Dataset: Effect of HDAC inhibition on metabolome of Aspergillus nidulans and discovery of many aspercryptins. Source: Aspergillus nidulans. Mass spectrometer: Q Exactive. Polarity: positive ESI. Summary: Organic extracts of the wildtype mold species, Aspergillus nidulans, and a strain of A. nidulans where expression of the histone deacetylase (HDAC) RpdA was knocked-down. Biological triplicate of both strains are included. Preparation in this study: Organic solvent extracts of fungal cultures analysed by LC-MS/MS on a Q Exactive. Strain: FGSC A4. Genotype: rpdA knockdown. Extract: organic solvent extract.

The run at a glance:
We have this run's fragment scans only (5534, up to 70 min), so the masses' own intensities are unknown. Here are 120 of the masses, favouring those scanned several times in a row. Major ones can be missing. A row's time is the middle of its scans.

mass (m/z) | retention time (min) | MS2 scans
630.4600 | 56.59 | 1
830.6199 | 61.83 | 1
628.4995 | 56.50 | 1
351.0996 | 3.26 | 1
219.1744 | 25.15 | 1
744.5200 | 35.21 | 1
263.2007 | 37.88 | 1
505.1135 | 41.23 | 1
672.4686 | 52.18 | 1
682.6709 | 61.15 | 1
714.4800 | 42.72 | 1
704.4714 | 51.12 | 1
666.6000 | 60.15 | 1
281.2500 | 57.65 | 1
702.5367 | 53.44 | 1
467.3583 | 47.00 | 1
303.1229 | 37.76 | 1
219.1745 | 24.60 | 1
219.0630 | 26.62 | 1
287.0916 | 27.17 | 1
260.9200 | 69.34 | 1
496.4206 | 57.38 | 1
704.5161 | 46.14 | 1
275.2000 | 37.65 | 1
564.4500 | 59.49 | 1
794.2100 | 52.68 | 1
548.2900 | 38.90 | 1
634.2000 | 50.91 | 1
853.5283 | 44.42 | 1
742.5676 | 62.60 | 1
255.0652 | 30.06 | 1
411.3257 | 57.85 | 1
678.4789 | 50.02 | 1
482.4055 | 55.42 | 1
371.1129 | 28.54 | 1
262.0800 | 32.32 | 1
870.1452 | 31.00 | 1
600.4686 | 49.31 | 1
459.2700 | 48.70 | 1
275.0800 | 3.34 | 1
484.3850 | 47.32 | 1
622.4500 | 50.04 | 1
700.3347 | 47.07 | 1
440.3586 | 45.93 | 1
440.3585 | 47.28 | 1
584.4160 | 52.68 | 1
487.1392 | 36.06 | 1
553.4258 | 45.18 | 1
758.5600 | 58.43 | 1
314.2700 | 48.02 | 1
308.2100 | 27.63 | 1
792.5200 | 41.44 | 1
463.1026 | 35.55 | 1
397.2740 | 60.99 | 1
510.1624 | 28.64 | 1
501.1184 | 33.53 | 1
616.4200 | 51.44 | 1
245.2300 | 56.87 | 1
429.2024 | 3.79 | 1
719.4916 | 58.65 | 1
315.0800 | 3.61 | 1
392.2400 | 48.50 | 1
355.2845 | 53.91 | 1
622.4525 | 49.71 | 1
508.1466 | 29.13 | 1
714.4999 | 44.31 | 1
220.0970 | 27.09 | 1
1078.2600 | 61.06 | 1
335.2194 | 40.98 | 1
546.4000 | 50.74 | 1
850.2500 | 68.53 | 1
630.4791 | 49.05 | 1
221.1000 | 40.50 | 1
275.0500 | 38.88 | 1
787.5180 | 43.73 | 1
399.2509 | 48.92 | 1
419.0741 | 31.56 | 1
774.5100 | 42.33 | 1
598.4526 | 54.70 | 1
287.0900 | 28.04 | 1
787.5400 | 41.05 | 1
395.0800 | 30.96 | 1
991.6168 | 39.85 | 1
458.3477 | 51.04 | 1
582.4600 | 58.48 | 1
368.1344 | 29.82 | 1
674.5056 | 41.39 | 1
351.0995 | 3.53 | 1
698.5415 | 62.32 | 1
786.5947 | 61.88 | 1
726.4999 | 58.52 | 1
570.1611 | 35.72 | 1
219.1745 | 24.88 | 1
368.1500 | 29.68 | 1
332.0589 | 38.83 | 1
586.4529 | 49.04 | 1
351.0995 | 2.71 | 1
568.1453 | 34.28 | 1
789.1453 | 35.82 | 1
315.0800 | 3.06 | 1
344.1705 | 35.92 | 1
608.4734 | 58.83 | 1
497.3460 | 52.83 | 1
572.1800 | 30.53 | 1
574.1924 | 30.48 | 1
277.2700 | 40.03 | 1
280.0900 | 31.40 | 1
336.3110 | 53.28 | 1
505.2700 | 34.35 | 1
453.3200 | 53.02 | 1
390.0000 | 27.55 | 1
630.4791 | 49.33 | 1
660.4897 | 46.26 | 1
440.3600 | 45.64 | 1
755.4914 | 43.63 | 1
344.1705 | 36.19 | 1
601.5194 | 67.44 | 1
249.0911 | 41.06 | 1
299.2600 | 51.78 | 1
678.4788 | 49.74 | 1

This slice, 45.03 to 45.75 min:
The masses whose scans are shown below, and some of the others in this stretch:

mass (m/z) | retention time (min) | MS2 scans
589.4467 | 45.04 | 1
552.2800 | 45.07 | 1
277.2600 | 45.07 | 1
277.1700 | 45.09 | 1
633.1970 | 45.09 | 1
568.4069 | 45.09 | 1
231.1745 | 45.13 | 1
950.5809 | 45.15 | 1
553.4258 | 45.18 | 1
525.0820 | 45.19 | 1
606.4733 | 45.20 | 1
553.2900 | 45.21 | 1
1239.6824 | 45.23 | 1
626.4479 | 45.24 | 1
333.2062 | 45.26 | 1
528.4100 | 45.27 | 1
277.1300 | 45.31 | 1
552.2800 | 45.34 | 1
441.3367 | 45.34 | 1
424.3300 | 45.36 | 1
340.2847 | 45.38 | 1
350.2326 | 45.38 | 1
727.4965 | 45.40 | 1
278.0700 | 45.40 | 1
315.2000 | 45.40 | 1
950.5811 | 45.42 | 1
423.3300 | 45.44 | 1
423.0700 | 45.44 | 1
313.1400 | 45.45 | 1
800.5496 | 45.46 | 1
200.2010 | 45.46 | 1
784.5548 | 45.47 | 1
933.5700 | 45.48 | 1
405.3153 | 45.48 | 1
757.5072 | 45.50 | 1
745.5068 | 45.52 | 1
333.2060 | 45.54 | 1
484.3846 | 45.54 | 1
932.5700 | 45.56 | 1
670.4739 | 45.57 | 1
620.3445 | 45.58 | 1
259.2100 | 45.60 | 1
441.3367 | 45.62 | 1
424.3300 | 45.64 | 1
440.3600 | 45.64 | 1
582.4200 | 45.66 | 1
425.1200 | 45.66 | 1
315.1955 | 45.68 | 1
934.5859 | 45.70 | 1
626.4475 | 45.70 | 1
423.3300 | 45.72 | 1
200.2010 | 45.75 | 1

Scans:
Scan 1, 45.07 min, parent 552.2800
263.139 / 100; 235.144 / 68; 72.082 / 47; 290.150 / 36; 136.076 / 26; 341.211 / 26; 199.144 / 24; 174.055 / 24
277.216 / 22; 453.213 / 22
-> Ion C29H38N5O6+, likely [M+H]+ of C29H37N5O6; structure open. Likely class: Carboxylic acids and derivatives.
Assigned peaks: 72.082 C4H10N+; 136.076 C8H10NO+; 174.055 C10H8NO2+; 199.144 C10H19N2O2+; 235.144 C13H19N2O2+; 263.139 C14H19N2O3+; 277.216 C18H29O2+; 290.150 C15H20N3O3+; 341.211 C22H29O3+; 453.213 C24H29N4O5+ (C5H9NO lost)

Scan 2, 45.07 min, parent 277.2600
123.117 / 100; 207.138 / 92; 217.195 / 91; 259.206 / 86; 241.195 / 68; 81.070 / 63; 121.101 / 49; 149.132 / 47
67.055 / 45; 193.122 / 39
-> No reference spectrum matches. No formula scored well. Small ions: 67.055 C5H7+.

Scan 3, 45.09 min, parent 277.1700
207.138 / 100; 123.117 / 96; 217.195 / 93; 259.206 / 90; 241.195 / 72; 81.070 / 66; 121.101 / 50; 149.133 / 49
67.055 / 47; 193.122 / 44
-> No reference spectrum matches. No formula scored well. Neutral losses: HCl to 241.195. Small ions: 149.133 C11H17+, 123.117 C9H15+, 81.070 C6H9+, 67.055 C5H7+.

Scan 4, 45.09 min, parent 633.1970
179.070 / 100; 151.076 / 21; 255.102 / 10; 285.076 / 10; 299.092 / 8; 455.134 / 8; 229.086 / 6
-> Ion formula probably C34H33O12+.
Assigned peaks: 151.076 C9H11O2+; 179.070 C10H11O3+; 229.086 C14H13O3+; 255.102 C16H15O3+; 285.076 C16H13O5+; 299.092 C17H15O5+; 455.134 C24H23O9+ (C10H10O3 lost)

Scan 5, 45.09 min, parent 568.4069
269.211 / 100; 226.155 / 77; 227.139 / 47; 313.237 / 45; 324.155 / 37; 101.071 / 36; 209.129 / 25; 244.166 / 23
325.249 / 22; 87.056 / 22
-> [M+H]+ of C29H53N5O6; probably CCCCCCCCCCCCCC(=O)NC(CC(N)=O)C(=O)NC(CCC(N)=O)C(=O)NC(C=O)CC(C)C or a near isomer. Likely class: Carboxylic acids and derivatives.
Assigned peaks: 87.056 C3H7N2O+; 101.071 C4H9N2O+; 209.129 C11H17N2O2+; 226.155 C11H20N3O2+; 227.139 C11H19N2O3+; 244.166 C11H22N3O3+; 269.211 C16H29O3+; 313.237 C18H33O4+; 324.155 C15H22N3O5+; 325.249 C18H33N2O3+

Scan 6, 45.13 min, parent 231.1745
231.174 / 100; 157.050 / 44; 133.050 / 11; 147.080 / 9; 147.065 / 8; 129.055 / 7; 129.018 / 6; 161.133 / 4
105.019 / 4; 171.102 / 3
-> Ion formula probably C16H23O+. This spectrum alone may not be enough to confirm it.

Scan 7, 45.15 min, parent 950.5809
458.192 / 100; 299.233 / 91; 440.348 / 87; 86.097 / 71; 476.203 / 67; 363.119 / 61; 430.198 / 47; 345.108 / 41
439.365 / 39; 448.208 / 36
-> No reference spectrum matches. No formula scored well. Small ions: 86.097 C5H12N+.

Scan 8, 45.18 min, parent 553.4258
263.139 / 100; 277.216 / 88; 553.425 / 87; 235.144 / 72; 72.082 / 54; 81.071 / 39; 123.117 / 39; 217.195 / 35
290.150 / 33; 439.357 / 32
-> Ion formula probably C36H57O4+. This ion alone may not settle the call.
Assigned peaks: 81.071 C6H9+; 123.117 C9H15+; 217.195 C16H25+; 277.216 C18H29O2+; 439.357 C30H47O2+ (C6H10O2 lost); 553.425 C36H57O4+ precursor

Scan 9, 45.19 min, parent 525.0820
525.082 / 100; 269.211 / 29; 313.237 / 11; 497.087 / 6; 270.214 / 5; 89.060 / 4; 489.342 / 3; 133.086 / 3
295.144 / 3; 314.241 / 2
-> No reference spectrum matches. No formula scored well. Small ions: 89.060 C4H9O2+.

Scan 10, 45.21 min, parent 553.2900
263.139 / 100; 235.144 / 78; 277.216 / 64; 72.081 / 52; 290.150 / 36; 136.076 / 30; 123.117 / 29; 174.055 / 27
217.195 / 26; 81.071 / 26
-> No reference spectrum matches. No formula scored well. Small ions: 123.117 C9H15+, 81.071 C6H9+, 72.081 C4H10N+.

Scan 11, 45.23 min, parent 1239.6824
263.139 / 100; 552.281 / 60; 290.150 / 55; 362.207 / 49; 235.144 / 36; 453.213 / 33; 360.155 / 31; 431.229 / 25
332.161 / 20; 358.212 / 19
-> Ion C68H91N10O12+, likely [2M+H]+ of C34H45N5O6; structure open. This ion alone may not settle the call.
Assigned peaks: 235.144 C13H19N2O2+; 263.139 C14H19N2O3+; 332.161 C17H22N3O4+

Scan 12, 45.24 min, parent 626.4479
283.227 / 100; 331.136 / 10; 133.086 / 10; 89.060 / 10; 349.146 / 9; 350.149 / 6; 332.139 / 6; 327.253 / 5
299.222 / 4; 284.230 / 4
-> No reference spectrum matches. Tentative formulas, best first: C31H64NO11+ 0.39. Small ions: 89.060 C4H9O2+.

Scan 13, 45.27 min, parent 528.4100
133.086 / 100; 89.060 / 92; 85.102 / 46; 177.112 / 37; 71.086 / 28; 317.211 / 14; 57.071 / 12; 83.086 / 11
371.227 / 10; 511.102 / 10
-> [M+NH4]+ of C26H54O9; probably CCCCCCCCCCOCCOCCOCCOCCOCCOCCOCCOCCO or a near isomer.
Assigned peaks: 57.071 C4H9+; 71.086 C5H11+; 83.086 C6H11+; 85.102 C6H13+; 89.060 C4H9O2+; 133.086 C6H13O3+; 177.112 C8H17O4+; 371.227 C16H35O9+ (C10H23N lost)

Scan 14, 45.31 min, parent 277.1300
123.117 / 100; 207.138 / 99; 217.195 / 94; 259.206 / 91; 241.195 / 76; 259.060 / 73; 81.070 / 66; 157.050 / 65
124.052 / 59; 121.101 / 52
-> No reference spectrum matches. No formula scored well. Small ions: 123.117 C9H15+, 121.101 C9H13+, 81.070 C6H9+.

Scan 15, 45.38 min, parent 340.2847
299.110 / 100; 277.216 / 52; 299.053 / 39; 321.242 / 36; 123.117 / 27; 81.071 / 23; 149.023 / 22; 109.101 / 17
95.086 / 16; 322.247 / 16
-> Ion C20H38NO3+, likely [M+NH4]+ of C20H34O3; structure open.
Assigned peaks: 81.071 C6H9+; 95.086 C7H11+; 109.101 C8H13+; 123.117 C9H15+; 277.216 C18H29O2+

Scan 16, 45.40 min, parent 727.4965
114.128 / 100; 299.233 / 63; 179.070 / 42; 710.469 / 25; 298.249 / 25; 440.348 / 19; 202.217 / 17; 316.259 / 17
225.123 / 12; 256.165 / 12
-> Ion formula probably C36H67N6O9+.
Assigned peaks: 114.128 C7H16N+; 179.070 C10H11O3+; 202.217 C12H28NO+; 225.123 C11H17N2O3+; 256.165 C12H22N3O3+; 298.249 C16H32N3O2+; 299.233 C16H31N2O3+; 316.259 C16H34N3O3+; 710.469 C36H64N5O9+ (NH3 lost)

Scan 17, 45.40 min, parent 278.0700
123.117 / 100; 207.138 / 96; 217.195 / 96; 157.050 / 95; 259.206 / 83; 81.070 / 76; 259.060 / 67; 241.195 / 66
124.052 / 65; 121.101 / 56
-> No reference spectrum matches. No formula scored well. Small ions: 123.117 C9H15+, 121.101 C9H13+, 81.070 C6H9+.

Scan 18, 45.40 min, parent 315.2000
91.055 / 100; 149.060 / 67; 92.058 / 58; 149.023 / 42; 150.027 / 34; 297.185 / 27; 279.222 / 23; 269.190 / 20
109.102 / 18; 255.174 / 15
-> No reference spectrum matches. No formula scored well. Small ions: 109.102 C8H13+, 91.055 C7H7+.

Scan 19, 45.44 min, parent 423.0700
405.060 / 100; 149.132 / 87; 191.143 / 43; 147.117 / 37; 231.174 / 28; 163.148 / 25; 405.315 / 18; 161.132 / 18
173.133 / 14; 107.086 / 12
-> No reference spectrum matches. Tentative formulas, best first: C22H20BrN2O2+ 0.42; C14H19N2O11S+ 0.37. Neutral losses: H2O to 405.060. Small ions: 173.133 C13H17+, 163.148 C12H19+, 161.132 C12H17+, 149.132 C11H17+, 147.117 C11H15+, 107.086 C8H11+.

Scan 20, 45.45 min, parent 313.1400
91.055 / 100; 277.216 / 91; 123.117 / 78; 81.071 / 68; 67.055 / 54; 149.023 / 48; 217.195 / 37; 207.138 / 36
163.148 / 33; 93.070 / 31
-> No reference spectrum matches. No formula scored well. Small ions: 163.148 C12H19+, 123.117 C9H15+, 93.070 C7H9+, 91.055 C7H7+, 81.071 C6H9+, 67.055 C5H7+.

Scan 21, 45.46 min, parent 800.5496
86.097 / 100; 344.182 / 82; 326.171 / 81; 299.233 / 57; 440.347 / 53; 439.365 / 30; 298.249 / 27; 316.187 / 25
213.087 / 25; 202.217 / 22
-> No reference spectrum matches. No formula scored well. Small ions: 86.097 C5H12N+.

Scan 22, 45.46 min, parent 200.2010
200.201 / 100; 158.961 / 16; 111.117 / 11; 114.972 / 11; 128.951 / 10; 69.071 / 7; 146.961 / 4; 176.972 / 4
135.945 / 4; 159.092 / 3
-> Ion formula probably C12H26NO+. This spectrum alone may not be enough to confirm it.

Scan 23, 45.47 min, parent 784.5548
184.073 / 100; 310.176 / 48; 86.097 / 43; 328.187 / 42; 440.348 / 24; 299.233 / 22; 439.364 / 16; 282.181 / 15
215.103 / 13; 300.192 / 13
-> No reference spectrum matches. No formula scored well. Small ions: 86.097 C5H12N+.

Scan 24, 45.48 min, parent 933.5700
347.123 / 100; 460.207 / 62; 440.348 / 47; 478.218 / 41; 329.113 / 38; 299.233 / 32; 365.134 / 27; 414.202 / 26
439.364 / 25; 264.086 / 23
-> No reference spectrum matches. No formula scored well.

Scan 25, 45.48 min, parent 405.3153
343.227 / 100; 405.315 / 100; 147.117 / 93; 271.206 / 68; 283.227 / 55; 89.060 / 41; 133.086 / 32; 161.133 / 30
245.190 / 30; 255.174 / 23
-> Ion formula probably C29H41O+.
Assigned peaks: 147.117 C11H15+; 161.133 C12H17+; 245.190 C17H25O+ (C12H16 lost); 255.174 C18H23O+ (C11H18 lost); 271.206 C19H27O+ (C10H14 lost); 405.315 C29H41O+ precursor

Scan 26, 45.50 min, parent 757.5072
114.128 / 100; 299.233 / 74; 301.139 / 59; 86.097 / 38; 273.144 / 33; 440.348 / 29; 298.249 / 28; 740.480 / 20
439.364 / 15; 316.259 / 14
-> Ion formula probably C37H69N6O10+.
Assigned peaks: 86.097 C5H12N+; 114.128 C7H16N+; 439.364 C24H47N4O3+; 740.480 C37H66N5O10+ (NH3 lost)

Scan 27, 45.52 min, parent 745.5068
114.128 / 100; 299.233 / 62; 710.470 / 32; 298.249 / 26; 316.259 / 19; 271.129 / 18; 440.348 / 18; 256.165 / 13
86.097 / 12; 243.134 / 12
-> Ion C36H69N6O10+, likely [M+H]+ of C36H68N6O10; structure open. Likely class: Carboxylic acids and derivatives.
Assigned peaks: 86.097 C5H12N+; 114.128 C7H16N+; 243.134 C11H19N2O4+; 256.165 C12H22N3O3+; 271.129 C12H19N2O5+; 299.233 C16H31N2O3+; 316.259 C16H34N3O3+; 710.470 C36H64N5O9+ (H2O + NH3 lost)

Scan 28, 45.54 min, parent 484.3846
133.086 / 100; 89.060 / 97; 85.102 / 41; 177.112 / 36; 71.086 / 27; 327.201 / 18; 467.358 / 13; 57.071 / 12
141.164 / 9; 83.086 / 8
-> [M+NH4]+ of C24H50O8; a weak lead is CCCCCCCCCCOCCOCCOCCOCCOCCOCCOCCO or something close to it. Likely class: Organooxygen compounds.
Assigned peaks: 57.071 C4H9+; 71.086 C5H11+; 83.086 C6H11+; 85.102 C6H13+; 89.060 C4H9O2+; 133.086 C6H13O3+; 141.164 C10H21+; 177.112 C8H17O4+; 327.201 C14H31O8+ (C10H23N lost); 467.358 C24H51O8+ (NH3 lost)

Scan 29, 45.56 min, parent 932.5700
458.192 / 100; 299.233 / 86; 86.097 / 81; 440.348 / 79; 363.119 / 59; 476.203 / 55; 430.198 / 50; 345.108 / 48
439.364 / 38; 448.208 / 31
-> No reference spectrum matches. No formula scored well. Small ions: 86.097 C5H12N+.

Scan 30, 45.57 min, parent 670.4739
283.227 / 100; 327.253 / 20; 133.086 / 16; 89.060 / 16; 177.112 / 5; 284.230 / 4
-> Ion formula probably C33H68NO12+.
Assigned peaks: 89.060 C4H9O2+; 133.086 C6H13O3+; 177.112 C8H17O4+; 283.227 C17H31O3+; 327.253 C19H35O4+

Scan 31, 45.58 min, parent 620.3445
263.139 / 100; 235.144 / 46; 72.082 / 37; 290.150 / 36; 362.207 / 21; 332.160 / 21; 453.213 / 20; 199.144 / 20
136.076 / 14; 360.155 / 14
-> Ion C34H46N5O6+, likely [M+H]+ of C34H45N5O6; structure open. Likely class: Carboxylic acids and derivatives.
Candidates for C34H45N5O6 [M+H]+, with the chance of each: C=CC(C)(C)Nc1ccccc1C(=O)CC1NC(=O)C(C(C)C)NC(=O)C(C(C)C)NC(=O)C(Cc2ccc(O)cc2)NC1=O (in silico) 0.12; other 0.88
Assigned peaks: 72.082 C4H10N+; 136.076 C8H10NO+; 199.144 C10H19N2O2+; 235.144 C13H19N2O2+; 263.139 C14H19N2O3+; 290.150 C15H20N3O3+; 332.160 C17H22N3O4+; 360.155 C18H22N3O5+; 362.207 C19H28N3O4+; 453.213 C24H29N4O5+ (C10H17NO lost)

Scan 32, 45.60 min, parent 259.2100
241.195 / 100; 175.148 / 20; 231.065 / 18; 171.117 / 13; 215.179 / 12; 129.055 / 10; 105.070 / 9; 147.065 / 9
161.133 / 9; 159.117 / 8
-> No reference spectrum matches. No formula scored well.

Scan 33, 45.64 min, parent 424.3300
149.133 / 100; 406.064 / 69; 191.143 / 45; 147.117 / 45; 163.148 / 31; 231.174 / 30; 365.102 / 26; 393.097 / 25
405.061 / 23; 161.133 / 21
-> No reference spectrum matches. No formula scored well. Small ions: 163.148 C12H19+, 161.133 C12H17+, 149.133 C11H17+, 147.117 C11H15+.

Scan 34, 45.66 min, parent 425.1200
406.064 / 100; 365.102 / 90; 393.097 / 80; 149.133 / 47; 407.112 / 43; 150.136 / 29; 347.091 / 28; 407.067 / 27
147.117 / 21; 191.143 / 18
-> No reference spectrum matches. No formula scored well. Small ions: 149.133 C11H17+, 147.117 C11H15+.

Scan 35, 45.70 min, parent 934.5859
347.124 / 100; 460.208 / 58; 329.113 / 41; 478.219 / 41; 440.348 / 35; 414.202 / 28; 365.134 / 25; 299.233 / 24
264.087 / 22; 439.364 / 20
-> [M+H]+ of C47H79N7O12; a weak lead is Aspercryptin, CCCCCCCCCCC(CO)NC(=O)C(CC(N)=O)NC(=O)C(CCCCCC)NC(=O)C(NC(=O)C(NC(=O)C(CO)N1Cc2c(cc(O)c(C)c2OC)C1=O)C(C)O)C(C)CC or something close to it. Likely class: Carboxylic acids and derivatives.
Assigned peaks: 264.087 C13H14NO5+; 299.233 C16H31N2O3+

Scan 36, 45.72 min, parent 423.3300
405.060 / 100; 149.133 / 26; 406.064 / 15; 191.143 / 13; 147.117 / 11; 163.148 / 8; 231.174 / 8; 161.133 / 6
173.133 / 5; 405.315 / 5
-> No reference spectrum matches. No formula scored well. Small ions: 163.148 C12H19+, 161.133 C12H17+, 149.133 C11H17+, 147.117 C11H15+.

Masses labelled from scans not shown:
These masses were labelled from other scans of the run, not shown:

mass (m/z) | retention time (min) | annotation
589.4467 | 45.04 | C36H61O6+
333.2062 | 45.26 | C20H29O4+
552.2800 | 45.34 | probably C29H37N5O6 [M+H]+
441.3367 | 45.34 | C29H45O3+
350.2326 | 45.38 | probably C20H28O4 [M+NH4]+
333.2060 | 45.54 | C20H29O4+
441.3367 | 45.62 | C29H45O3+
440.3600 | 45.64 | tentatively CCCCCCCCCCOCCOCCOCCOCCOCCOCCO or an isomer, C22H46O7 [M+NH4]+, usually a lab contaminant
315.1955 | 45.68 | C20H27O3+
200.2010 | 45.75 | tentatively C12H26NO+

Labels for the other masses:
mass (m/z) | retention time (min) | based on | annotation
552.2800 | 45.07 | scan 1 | probably C29H37N5O6 [M+H]+
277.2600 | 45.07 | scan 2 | not assigned
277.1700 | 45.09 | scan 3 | not assigned
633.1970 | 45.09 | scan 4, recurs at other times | tentatively C34H33O12+ (perhaps background, or a peak's tail)
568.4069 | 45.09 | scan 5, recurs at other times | likely CCCCCCCCCCCCCC(=O)NC(CC(N)=O)C(=O)NC(CCC(N)=O)C(=O)NC(C=O)CC(C)C or an isomer, C29H53N5O6 [M+H]+ (perhaps background, or a peak's tail)
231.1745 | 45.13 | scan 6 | tentatively C16H23O+
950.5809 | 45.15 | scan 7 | not assigned
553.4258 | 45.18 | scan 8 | tentatively C36H57O4+
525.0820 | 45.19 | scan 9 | not assigned
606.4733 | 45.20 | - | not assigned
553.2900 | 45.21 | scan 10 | not assigned
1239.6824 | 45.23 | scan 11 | probably C34H45N5O6 [2M+H]+
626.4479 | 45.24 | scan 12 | not assigned
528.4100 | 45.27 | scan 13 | likely CCCCCCCCCCOCCOCCOCCOCCOCCOCCOCCOCCO or an isomer, C26H54O9 [M+NH4]+, usually a lab contaminant
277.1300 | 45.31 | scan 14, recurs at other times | not assigned (perhaps background, or a peak's tail)
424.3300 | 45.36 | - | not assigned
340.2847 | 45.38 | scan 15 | probably C20H34O3 [M+NH4]+
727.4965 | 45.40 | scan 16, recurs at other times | tentatively C36H67N6O9+ (perhaps background, or a peak's tail)
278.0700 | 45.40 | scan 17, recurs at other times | not assigned (perhaps background, or a peak's tail)
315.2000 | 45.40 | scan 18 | not assigned
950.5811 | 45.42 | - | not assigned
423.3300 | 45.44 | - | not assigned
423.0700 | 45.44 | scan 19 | not assigned
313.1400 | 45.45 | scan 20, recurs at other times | not assigned (perhaps background, or a peak's tail)
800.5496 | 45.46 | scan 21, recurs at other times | not assigned (perhaps background, or a peak's tail)
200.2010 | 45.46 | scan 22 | tentatively C12H26NO+
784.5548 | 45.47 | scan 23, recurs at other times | not assigned (perhaps background, or a peak's tail)
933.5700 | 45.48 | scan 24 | not assigned
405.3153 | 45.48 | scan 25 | tentatively C29H41O+
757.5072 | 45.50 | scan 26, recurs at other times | tentatively C37H69N6O10+ (perhaps background, or a peak's tail)
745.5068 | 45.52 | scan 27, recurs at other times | probably C36H68N6O10 [M+H]+ (perhaps background, or a peak's tail)
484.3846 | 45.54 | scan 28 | tentatively CCCCCCCCCCOCCOCCOCCOCCOCCOCCOCCO or an isomer, C24H50O8 [M+NH4]+, usually a lab contaminant
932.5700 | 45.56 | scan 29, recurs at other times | not assigned (perhaps background, or a peak's tail)
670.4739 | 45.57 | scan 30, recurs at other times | tentatively C33H68NO12+ (perhaps background, or a peak's tail)
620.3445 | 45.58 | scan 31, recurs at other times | probably C34H45N5O6 [M+H]+ (perhaps background, or a peak's tail)
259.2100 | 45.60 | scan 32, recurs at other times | not assigned (perhaps background, or a peak's tail)
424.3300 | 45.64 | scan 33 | not assigned
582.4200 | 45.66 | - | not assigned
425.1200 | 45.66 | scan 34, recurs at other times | not assigned (perhaps background, or a peak's tail)
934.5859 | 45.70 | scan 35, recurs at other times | tentatively Aspercryptin or an isomer, C47H79N7O12 [M+H]+ (perhaps background, or a peak's tail)
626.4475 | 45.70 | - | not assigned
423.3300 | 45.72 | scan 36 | not assigned